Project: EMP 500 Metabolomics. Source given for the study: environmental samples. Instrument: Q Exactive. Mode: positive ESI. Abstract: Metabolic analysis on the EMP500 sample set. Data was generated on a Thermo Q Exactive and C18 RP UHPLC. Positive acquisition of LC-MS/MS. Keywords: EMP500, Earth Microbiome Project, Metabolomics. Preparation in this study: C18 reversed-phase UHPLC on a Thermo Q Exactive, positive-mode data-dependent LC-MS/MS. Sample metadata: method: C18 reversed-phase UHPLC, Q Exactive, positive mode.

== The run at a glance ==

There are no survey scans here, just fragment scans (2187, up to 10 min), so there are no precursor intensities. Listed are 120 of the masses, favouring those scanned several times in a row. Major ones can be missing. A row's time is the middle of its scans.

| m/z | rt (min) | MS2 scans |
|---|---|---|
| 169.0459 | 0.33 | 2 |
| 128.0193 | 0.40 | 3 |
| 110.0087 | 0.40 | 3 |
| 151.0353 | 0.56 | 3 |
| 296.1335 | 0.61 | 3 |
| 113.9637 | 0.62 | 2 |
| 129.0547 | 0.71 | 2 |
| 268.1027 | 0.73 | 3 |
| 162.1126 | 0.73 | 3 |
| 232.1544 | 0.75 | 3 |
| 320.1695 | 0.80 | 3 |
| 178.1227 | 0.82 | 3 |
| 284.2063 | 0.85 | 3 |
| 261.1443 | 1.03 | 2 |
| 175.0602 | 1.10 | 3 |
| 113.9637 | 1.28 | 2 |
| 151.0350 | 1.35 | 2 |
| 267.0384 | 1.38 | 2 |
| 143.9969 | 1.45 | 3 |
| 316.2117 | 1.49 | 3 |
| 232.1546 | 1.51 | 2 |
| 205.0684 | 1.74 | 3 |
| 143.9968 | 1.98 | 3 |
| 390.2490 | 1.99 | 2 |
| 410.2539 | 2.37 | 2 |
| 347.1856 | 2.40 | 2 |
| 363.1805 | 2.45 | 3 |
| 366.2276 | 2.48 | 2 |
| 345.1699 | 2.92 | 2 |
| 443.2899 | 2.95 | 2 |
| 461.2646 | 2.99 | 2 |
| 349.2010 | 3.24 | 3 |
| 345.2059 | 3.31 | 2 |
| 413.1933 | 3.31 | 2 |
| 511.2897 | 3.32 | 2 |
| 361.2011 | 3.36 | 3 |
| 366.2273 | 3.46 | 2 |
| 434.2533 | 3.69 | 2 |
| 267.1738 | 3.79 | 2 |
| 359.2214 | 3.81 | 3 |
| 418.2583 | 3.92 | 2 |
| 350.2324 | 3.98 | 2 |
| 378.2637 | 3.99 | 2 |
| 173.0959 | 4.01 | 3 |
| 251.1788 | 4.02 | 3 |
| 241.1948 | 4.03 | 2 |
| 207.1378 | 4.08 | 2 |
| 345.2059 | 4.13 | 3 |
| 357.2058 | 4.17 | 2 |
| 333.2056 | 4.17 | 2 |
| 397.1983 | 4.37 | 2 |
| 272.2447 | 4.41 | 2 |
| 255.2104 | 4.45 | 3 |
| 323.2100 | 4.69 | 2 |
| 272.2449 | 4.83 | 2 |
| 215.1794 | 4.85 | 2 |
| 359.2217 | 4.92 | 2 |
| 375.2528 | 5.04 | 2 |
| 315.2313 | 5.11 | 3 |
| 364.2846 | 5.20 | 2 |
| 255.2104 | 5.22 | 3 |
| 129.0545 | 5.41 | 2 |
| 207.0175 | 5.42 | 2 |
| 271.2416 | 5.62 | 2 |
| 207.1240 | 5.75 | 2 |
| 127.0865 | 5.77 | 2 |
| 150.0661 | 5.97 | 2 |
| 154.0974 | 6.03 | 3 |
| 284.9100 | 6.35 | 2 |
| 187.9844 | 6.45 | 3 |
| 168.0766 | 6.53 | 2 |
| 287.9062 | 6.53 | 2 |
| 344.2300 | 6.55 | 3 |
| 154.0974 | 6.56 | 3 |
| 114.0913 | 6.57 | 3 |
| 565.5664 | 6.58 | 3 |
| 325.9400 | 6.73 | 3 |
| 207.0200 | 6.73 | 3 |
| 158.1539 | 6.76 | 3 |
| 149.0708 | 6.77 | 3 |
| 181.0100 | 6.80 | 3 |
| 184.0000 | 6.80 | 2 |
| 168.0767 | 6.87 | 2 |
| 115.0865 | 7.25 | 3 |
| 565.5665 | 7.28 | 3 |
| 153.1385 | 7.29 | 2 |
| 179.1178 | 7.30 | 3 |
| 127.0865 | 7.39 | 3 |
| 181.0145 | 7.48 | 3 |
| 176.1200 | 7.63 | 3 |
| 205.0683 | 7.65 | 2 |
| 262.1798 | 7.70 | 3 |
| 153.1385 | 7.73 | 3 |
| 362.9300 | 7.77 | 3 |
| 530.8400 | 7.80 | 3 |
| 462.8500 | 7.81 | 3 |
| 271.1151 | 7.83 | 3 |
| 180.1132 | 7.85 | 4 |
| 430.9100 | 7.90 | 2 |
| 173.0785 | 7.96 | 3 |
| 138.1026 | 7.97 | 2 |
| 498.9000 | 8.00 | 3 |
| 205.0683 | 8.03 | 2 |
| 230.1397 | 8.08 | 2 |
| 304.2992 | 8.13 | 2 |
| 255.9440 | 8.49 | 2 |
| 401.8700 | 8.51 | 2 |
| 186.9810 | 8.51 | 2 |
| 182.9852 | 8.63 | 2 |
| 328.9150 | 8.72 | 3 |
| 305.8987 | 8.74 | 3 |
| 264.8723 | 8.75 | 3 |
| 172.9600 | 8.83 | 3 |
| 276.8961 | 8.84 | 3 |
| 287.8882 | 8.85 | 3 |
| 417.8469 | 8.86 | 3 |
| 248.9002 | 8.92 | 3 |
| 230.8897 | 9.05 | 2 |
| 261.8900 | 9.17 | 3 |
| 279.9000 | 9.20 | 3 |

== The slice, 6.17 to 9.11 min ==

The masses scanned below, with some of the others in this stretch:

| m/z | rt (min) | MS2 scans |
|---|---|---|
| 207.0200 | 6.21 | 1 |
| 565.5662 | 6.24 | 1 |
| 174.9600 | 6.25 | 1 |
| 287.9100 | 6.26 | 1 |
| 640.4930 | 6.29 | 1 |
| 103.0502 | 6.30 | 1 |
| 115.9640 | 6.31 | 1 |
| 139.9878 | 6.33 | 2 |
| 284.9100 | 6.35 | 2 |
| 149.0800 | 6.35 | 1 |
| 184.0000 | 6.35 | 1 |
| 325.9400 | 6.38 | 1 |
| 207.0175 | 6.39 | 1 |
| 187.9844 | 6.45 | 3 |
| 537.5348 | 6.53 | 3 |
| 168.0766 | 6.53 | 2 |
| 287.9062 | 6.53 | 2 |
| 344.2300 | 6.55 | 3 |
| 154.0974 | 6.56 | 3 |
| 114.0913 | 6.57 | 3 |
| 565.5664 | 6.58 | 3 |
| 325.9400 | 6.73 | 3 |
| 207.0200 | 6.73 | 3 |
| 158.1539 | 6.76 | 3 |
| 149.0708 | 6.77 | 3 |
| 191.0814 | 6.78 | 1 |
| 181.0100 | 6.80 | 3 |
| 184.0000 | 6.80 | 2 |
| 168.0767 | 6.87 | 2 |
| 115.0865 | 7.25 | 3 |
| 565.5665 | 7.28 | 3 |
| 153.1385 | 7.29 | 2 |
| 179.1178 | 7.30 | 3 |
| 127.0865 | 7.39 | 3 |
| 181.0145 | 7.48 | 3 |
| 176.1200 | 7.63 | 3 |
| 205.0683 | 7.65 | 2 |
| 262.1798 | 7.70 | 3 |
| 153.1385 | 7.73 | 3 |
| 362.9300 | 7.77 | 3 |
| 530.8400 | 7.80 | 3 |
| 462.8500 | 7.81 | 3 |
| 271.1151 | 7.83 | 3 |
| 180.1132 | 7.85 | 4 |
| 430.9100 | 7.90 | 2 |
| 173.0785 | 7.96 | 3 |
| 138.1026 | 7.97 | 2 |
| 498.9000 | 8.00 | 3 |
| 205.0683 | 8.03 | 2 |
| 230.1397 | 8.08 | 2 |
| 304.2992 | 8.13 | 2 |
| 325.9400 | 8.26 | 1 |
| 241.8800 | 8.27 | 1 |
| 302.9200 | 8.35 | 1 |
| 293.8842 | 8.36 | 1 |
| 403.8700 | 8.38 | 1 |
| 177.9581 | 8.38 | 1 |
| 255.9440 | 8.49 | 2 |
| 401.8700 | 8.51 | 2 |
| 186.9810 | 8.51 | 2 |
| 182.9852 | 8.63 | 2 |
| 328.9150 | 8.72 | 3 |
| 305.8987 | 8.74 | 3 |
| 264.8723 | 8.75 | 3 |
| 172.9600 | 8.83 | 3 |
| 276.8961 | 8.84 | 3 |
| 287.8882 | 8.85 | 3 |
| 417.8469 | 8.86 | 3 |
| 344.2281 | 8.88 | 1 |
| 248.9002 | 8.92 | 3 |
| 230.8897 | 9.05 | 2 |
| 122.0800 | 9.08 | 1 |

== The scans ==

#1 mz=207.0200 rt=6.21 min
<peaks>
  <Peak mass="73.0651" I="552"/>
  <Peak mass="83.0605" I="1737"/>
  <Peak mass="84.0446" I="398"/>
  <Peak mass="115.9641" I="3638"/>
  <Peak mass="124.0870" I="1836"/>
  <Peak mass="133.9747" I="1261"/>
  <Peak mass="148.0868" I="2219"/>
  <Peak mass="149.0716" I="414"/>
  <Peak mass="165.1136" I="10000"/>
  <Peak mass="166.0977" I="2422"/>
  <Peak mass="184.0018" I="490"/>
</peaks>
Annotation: Unassigned.

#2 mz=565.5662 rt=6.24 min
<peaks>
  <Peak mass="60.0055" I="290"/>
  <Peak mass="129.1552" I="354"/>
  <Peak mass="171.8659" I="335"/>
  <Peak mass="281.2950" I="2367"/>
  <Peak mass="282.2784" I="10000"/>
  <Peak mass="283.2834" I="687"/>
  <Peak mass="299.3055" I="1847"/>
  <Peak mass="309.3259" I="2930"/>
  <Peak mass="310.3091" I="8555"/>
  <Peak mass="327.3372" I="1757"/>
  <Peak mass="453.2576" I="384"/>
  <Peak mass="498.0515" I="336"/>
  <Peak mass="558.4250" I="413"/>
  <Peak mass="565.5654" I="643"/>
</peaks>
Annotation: Likely N-[2-(hexadecanoylamino)ethyl]octadecanamide, CCCCCCCCCCCCCCCCCC(=O)NCCNC(=O)CCCCCCCCCCCCCCC or a close isomer (C36H72N2O2, [M+H]+). (p = 0.73).
Assigned peaks:
281.2950 = C18H37N2+
282.2784 = C18H36NO+
299.3055 = C18H39N2O+
309.3259 = C20H41N2+
310.3091 = C20H40NO+
327.3372 = C20H43N2O+
565.5654 = C36H73N2O2+ precursor

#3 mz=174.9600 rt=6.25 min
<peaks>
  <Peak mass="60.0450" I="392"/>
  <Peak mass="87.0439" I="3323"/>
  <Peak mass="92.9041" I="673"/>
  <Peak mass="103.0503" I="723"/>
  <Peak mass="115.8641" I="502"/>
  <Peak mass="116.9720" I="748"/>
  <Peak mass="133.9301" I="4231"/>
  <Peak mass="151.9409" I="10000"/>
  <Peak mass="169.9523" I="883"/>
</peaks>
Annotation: Reads as inorganic or metal-containing ion. (p = 0.80)

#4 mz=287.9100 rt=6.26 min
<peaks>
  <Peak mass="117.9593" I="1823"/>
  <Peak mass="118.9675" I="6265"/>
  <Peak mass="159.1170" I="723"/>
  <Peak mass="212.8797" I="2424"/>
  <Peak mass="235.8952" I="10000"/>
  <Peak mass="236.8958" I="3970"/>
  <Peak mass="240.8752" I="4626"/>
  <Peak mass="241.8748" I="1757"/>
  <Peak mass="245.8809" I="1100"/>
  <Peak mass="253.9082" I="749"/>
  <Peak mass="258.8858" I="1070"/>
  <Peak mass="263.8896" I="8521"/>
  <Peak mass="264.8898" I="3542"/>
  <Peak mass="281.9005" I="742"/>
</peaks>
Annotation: Reads as inorganic or metal-containing ion. (p = 0.80)

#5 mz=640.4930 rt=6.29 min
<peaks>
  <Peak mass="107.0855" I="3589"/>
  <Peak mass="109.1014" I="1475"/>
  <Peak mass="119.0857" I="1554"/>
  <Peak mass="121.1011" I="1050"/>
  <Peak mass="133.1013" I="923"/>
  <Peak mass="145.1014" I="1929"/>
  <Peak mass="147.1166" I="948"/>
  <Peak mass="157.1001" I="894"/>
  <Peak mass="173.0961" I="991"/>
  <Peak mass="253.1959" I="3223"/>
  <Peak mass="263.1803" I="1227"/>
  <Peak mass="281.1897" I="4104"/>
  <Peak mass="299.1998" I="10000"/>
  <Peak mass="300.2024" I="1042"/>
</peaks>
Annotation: Tentative composition C40H66NO5+. (p = 0.79).
Assigned peaks:
107.0855 = C8H11+
109.1014 = C8H13+
119.0857 = C9H11+
121.1011 = C9H13+
133.1013 = C10H13+
145.1014 = C11H13+
147.1166 = C11H15+
173.0961 = C12H13O+
253.1959 = C19H25+
263.1803 = C20H23+
281.1897 = C20H25O+
299.1998 = C20H27O2+

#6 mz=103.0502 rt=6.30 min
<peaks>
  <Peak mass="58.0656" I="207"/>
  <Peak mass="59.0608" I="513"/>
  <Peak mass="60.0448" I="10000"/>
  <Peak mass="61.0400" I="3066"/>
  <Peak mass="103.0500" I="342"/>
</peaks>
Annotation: [M+H]+ of C3H6N2O2, probably Acetylurea, CC(=O)NC(N)=O. (p = 0.80).
Possible structures for C3H6N2O2 [M+H]+ (probability):
Acetylurea, CC(=O)NC(N)=O, p=0.80
not listed, p=0.20
Assigned peaks:
59.0608 = C2H7N2+ (loss of CO2)
60.0448 = C2H6NO+ (loss of HNCO)
103.0500 = C3H7N2O2+ precursor

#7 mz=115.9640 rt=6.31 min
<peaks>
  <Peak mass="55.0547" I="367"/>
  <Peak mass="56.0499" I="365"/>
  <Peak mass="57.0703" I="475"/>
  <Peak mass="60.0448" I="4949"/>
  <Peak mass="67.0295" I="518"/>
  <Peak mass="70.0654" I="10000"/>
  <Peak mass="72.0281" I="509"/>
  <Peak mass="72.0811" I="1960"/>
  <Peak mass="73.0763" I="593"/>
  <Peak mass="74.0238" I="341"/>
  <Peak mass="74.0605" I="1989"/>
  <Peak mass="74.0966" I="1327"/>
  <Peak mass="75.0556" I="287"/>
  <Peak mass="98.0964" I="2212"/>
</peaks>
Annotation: Not annotated.

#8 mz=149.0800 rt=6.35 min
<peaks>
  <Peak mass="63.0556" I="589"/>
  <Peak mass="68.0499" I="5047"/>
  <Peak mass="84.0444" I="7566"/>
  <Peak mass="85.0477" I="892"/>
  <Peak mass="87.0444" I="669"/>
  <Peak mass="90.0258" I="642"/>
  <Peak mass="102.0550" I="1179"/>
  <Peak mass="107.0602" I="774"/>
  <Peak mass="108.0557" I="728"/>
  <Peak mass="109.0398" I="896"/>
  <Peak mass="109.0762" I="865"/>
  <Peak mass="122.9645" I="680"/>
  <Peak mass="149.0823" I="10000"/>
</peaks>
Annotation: Fragments with one fitting formula: 107.0602 C6H7N2+, 102.0550 C4H8NO2+, 87.0444 C4H7O2+, 84.0444 C4H6NO+, 68.0499 C4H6N+.

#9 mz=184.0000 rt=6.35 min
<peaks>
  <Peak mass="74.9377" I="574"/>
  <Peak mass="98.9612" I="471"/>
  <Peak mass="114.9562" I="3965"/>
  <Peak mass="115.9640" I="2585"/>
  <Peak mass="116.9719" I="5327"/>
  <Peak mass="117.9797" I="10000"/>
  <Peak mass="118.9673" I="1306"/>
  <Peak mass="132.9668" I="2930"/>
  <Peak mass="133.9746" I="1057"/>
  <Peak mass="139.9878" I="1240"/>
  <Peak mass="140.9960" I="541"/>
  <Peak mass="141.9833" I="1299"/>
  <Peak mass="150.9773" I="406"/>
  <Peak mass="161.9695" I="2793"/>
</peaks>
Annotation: Reads as inorganic or metal-containing ion. (p = 0.80)

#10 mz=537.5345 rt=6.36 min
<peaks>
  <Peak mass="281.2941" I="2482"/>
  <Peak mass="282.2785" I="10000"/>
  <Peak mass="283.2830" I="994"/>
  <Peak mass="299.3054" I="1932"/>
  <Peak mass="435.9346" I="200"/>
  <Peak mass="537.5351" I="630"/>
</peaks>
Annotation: Tentatively N-[2-(hexadecanoylamino)ethyl]hexadecanamide, CCCCCCCCCCCCCCCC(=O)NCCNC(=O)CCCCCCCCCCCCCCC or a related isomer (C34H68N2O2, [M+H]+). (p = 0.68).
Assigned peaks:
281.2941 = C18H37N2+
282.2785 = C18H36NO+
299.3054 = C18H39N2O+
537.5351 = C34H69N2O2+ precursor

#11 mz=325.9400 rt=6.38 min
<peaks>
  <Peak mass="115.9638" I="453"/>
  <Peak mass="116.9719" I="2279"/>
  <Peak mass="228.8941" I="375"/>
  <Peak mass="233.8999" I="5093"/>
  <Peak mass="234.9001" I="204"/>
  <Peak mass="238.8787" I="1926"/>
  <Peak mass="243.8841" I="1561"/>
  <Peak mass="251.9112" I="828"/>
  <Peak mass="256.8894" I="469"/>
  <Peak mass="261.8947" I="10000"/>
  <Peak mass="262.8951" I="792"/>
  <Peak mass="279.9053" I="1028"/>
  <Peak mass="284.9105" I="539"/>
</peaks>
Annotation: Reads as inorganic or metal-containing ion. (p = 0.80)

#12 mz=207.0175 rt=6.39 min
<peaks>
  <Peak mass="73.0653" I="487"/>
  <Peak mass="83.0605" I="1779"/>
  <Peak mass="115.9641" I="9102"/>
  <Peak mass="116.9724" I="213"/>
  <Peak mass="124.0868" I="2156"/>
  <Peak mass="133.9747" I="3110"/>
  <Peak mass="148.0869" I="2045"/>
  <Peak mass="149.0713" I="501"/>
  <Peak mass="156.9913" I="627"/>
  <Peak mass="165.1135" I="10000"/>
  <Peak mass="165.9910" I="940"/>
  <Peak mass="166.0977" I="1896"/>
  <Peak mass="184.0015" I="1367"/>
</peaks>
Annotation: Reads as inorganic or metal-containing ion. This scan alone may not settle the call. (p = 0.78)

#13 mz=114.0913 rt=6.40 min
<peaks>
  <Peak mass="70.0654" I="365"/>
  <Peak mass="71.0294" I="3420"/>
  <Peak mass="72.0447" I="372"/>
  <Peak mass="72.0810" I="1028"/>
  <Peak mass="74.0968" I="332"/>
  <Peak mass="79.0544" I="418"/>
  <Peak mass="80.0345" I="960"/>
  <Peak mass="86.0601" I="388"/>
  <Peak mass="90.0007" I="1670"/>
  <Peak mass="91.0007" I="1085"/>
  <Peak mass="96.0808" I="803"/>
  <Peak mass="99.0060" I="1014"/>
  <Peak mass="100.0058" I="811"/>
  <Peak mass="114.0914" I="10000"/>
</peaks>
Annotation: Ion formula C6H12NO+; adduct and structure open.

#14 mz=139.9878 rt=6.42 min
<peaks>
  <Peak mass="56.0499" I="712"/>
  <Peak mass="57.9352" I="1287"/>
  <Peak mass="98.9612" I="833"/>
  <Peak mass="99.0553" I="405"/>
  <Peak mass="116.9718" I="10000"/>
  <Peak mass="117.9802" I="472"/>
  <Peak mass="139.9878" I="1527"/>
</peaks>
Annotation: Reads as inorganic or metal-containing ion. This scan alone may not settle the call. (p = 0.78)

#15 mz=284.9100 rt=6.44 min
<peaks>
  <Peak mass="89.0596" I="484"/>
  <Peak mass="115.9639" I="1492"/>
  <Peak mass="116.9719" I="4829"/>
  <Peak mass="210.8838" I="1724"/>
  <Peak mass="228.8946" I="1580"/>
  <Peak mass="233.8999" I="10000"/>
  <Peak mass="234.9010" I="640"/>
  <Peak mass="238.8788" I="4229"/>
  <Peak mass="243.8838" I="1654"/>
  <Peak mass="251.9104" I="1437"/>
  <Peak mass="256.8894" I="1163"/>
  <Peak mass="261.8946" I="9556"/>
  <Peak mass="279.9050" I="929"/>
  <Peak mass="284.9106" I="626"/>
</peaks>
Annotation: Reads as inorganic or metal-containing ion. (p = 0.80)

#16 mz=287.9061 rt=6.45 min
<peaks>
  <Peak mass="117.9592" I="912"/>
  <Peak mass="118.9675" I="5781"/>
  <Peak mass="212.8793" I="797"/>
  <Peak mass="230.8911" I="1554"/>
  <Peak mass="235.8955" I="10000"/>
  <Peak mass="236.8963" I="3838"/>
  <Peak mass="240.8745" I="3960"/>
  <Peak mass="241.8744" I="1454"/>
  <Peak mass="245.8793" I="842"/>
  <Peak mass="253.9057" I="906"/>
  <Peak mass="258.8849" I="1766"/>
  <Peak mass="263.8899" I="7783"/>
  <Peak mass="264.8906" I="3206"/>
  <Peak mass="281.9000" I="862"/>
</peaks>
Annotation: Reads as inorganic or metal-containing ion. (p = 0.80)

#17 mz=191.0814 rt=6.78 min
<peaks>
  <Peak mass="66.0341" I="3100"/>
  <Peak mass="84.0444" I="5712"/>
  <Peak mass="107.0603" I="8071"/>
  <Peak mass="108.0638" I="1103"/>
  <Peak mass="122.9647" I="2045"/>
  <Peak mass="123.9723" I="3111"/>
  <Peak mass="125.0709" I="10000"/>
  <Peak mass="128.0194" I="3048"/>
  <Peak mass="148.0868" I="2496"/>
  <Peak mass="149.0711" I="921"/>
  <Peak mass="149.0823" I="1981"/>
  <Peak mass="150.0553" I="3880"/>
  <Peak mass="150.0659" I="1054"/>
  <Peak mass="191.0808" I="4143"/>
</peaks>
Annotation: Candidate ion formulas, none certain: C10H11N2O2+, score 0.71. Top candidate: [M+H]+ of C10H10N2O2. Assuming C10H11N2O2+: assigned ions: 150.0553 C8H8NO2+, 149.0711 C8H9N2O+, 125.0709 C6H9N2O+, 107.0603 C6H7N2+, 84.0444 C4H6NO+, 66.0341 C4H4N+.

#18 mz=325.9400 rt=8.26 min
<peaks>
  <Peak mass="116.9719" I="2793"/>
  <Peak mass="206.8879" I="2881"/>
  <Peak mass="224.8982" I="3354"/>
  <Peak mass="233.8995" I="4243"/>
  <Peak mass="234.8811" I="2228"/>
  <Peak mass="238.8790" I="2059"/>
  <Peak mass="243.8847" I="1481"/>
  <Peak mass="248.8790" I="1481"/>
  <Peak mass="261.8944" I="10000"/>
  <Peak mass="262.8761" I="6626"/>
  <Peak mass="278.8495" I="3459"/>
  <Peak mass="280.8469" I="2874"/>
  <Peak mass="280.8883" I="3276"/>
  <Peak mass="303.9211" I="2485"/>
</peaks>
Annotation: Reads as inorganic or metal-containing ion. (p = 0.80)

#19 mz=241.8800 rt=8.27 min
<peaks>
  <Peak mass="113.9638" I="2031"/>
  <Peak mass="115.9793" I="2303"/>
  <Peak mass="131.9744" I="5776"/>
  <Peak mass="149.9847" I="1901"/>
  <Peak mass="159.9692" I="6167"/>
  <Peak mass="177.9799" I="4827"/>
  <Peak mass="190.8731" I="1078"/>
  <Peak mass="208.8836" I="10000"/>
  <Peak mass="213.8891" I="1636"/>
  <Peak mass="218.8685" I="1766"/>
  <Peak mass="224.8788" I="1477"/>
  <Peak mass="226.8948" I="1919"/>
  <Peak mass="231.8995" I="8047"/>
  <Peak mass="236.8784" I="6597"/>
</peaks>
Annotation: Reads as inorganic or metal-containing ion. (p = 0.80)

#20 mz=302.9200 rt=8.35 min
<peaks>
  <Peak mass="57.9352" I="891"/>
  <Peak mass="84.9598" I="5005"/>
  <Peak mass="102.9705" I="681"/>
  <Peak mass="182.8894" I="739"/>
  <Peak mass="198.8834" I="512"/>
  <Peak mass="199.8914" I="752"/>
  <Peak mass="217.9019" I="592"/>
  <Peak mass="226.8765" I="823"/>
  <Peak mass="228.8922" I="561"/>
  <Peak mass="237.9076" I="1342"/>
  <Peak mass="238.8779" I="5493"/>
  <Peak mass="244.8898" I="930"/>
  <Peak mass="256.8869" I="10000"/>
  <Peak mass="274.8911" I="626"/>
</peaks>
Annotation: Reads as inorganic or metal-containing ion. (p = 0.80)

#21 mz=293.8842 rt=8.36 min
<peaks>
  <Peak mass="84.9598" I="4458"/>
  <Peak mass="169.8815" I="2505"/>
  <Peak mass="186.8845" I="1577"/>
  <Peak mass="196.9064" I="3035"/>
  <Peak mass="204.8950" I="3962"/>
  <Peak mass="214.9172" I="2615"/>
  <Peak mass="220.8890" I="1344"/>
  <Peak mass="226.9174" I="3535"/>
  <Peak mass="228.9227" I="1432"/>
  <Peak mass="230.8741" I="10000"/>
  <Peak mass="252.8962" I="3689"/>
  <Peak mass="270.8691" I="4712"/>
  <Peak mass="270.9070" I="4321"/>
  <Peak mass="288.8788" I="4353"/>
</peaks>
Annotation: Reads as inorganic or metal-containing ion. (p = 0.80)

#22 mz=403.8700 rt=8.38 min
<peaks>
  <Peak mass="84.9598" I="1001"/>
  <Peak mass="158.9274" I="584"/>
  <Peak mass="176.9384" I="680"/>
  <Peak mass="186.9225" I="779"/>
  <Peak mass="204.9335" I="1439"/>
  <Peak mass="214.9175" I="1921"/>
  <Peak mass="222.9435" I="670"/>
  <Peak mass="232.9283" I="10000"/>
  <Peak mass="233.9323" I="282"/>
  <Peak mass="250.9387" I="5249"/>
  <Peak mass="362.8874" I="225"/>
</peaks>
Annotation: Reads as inorganic or metal-containing ion. (p = 0.80)

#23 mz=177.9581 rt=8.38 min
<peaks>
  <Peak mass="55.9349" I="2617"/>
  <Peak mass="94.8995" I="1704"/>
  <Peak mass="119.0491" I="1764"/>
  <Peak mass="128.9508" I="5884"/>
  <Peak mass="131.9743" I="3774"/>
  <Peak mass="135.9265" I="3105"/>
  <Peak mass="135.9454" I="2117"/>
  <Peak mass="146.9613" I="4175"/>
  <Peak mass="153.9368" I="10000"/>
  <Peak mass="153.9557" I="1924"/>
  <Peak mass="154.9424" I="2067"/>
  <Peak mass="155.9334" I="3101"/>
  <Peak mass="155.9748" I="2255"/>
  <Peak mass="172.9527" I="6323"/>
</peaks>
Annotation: Reads as inorganic or metal-containing ion. (p = 0.80)

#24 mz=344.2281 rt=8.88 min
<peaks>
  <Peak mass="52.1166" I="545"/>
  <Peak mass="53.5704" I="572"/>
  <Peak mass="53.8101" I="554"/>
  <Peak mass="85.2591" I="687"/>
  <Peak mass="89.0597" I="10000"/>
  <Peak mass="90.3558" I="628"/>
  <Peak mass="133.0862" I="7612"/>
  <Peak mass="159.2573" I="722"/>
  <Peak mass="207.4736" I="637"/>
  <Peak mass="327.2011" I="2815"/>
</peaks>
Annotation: heptaethylene glycol, OCCOCCOCCOCCOCCOCCOCCO; C14H30O8, [M+NH4]+. No standard was run. (p = 0.95).
Possible structures for C14H30O8 [M+NH4]+ (probability):
heptaethylene glycol, OCCOCCOCCOCCOCCOCCOCCO, p=0.95
not listed, p=0.05
Assigned peaks:
89.0597 = C4H9O2+ from *CCOCCO
133.0862 = C6H13O3+ from *CCOCCOCCO
327.2011 = C14H31O8+ (loss of NH3)

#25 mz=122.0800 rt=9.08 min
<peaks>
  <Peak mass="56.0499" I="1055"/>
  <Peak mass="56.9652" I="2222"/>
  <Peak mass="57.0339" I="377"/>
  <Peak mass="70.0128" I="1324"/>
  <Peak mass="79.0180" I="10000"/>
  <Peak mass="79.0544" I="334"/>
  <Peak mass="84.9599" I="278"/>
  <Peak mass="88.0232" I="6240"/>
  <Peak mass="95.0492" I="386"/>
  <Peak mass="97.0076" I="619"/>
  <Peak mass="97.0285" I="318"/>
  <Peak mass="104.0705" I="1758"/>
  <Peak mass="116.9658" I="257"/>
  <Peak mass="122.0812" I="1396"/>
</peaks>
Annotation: Losses from the precursor: H2O to 104.0705. Fragments with one fitting formula: 104.0705 C4H10NO2+, 56.0499 C3H6N+.

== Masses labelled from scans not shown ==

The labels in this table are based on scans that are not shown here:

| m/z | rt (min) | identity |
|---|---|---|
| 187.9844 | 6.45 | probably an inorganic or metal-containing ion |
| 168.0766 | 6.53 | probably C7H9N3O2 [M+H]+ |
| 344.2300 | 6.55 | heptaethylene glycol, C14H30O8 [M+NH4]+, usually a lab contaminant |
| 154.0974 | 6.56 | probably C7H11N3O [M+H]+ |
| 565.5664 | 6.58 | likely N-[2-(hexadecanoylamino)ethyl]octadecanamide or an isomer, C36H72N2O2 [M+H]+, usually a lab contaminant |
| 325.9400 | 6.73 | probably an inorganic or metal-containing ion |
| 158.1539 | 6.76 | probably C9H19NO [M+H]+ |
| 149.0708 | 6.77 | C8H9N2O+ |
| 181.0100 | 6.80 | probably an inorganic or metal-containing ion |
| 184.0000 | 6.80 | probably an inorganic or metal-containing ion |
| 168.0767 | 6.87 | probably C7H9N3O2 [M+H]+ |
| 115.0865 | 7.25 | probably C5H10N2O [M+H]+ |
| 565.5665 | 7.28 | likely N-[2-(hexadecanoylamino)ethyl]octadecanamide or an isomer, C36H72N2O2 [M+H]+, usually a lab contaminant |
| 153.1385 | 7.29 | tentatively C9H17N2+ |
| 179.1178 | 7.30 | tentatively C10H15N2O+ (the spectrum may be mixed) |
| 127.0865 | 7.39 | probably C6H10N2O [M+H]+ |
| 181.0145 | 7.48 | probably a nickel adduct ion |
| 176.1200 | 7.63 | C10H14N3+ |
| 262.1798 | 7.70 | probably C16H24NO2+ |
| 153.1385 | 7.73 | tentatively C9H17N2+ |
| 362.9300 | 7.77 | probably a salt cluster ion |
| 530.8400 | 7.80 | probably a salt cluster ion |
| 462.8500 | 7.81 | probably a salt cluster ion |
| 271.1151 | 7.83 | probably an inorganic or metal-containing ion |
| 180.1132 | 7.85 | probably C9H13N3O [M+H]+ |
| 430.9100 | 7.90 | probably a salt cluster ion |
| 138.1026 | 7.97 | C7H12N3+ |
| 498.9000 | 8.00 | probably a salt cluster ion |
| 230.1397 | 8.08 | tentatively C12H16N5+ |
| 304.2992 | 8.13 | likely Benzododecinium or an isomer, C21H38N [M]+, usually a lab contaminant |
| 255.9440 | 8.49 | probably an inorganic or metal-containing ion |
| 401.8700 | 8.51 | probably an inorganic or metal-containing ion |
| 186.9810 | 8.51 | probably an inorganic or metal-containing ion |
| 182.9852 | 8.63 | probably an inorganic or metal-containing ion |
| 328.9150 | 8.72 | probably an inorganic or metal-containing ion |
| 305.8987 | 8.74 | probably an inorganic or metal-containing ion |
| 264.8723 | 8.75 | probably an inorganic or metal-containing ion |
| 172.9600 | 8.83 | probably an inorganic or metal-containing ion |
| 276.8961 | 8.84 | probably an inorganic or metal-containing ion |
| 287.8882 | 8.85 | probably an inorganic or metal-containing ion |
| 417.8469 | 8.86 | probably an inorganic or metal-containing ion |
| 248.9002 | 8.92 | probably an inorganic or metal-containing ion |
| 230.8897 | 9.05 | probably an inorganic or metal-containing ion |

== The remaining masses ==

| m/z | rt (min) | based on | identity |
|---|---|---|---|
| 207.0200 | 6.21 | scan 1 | not assigned |
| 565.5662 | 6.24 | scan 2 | likely N-[2-(hexadecanoylamino)ethyl]octadecanamide or an isomer, C36H72N2O2 [M+H]+, usually a lab contaminant |
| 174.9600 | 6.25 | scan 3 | probably an inorganic or metal-containing ion |
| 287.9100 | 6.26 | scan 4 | probably an inorganic or metal-containing ion |
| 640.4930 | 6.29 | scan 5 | tentatively C40H66NO5+ |
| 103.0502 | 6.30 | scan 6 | likely Acetylurea, C3H6N2O2 [M+H]+ |
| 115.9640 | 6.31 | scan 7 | not assigned |
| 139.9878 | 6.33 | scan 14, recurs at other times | probably an inorganic or metal-containing ion (perhaps background, or a peak's tail) |
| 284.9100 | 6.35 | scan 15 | probably an inorganic or metal-containing ion |
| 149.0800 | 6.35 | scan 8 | not assigned |
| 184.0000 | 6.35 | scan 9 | probably an inorganic or metal-containing ion |
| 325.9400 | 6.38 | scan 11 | probably an inorganic or metal-containing ion |
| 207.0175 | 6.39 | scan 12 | probably an inorganic or metal-containing ion |
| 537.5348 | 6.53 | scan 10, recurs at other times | tentatively N-[2-(hexadecanoylamino)ethyl]hexadecanamide or an isomer, C34H68N2O2 [M+H]+, usually a lab contaminant (perhaps background, or a peak's tail) |
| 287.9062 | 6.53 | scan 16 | probably an inorganic or metal-containing ion |
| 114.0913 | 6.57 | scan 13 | probably C6H12NO+ |
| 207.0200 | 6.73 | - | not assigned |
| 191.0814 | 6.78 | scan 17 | not assigned |
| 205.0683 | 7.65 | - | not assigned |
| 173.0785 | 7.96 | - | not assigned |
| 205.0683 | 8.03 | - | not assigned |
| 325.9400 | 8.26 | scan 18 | probably an inorganic or metal-containing ion |
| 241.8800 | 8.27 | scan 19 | probably an inorganic or metal-containing ion |
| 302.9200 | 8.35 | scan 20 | probably an inorganic or metal-containing ion |
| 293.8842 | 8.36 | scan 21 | probably an inorganic or metal-containing ion |
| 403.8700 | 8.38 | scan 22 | probably an inorganic or metal-containing ion |
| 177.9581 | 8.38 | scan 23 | probably an inorganic or metal-containing ion |
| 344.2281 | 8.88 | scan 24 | heptaethylene glycol, C14H30O8 [M+NH4]+, usually a lab contaminant |
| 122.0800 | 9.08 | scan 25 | not assigned |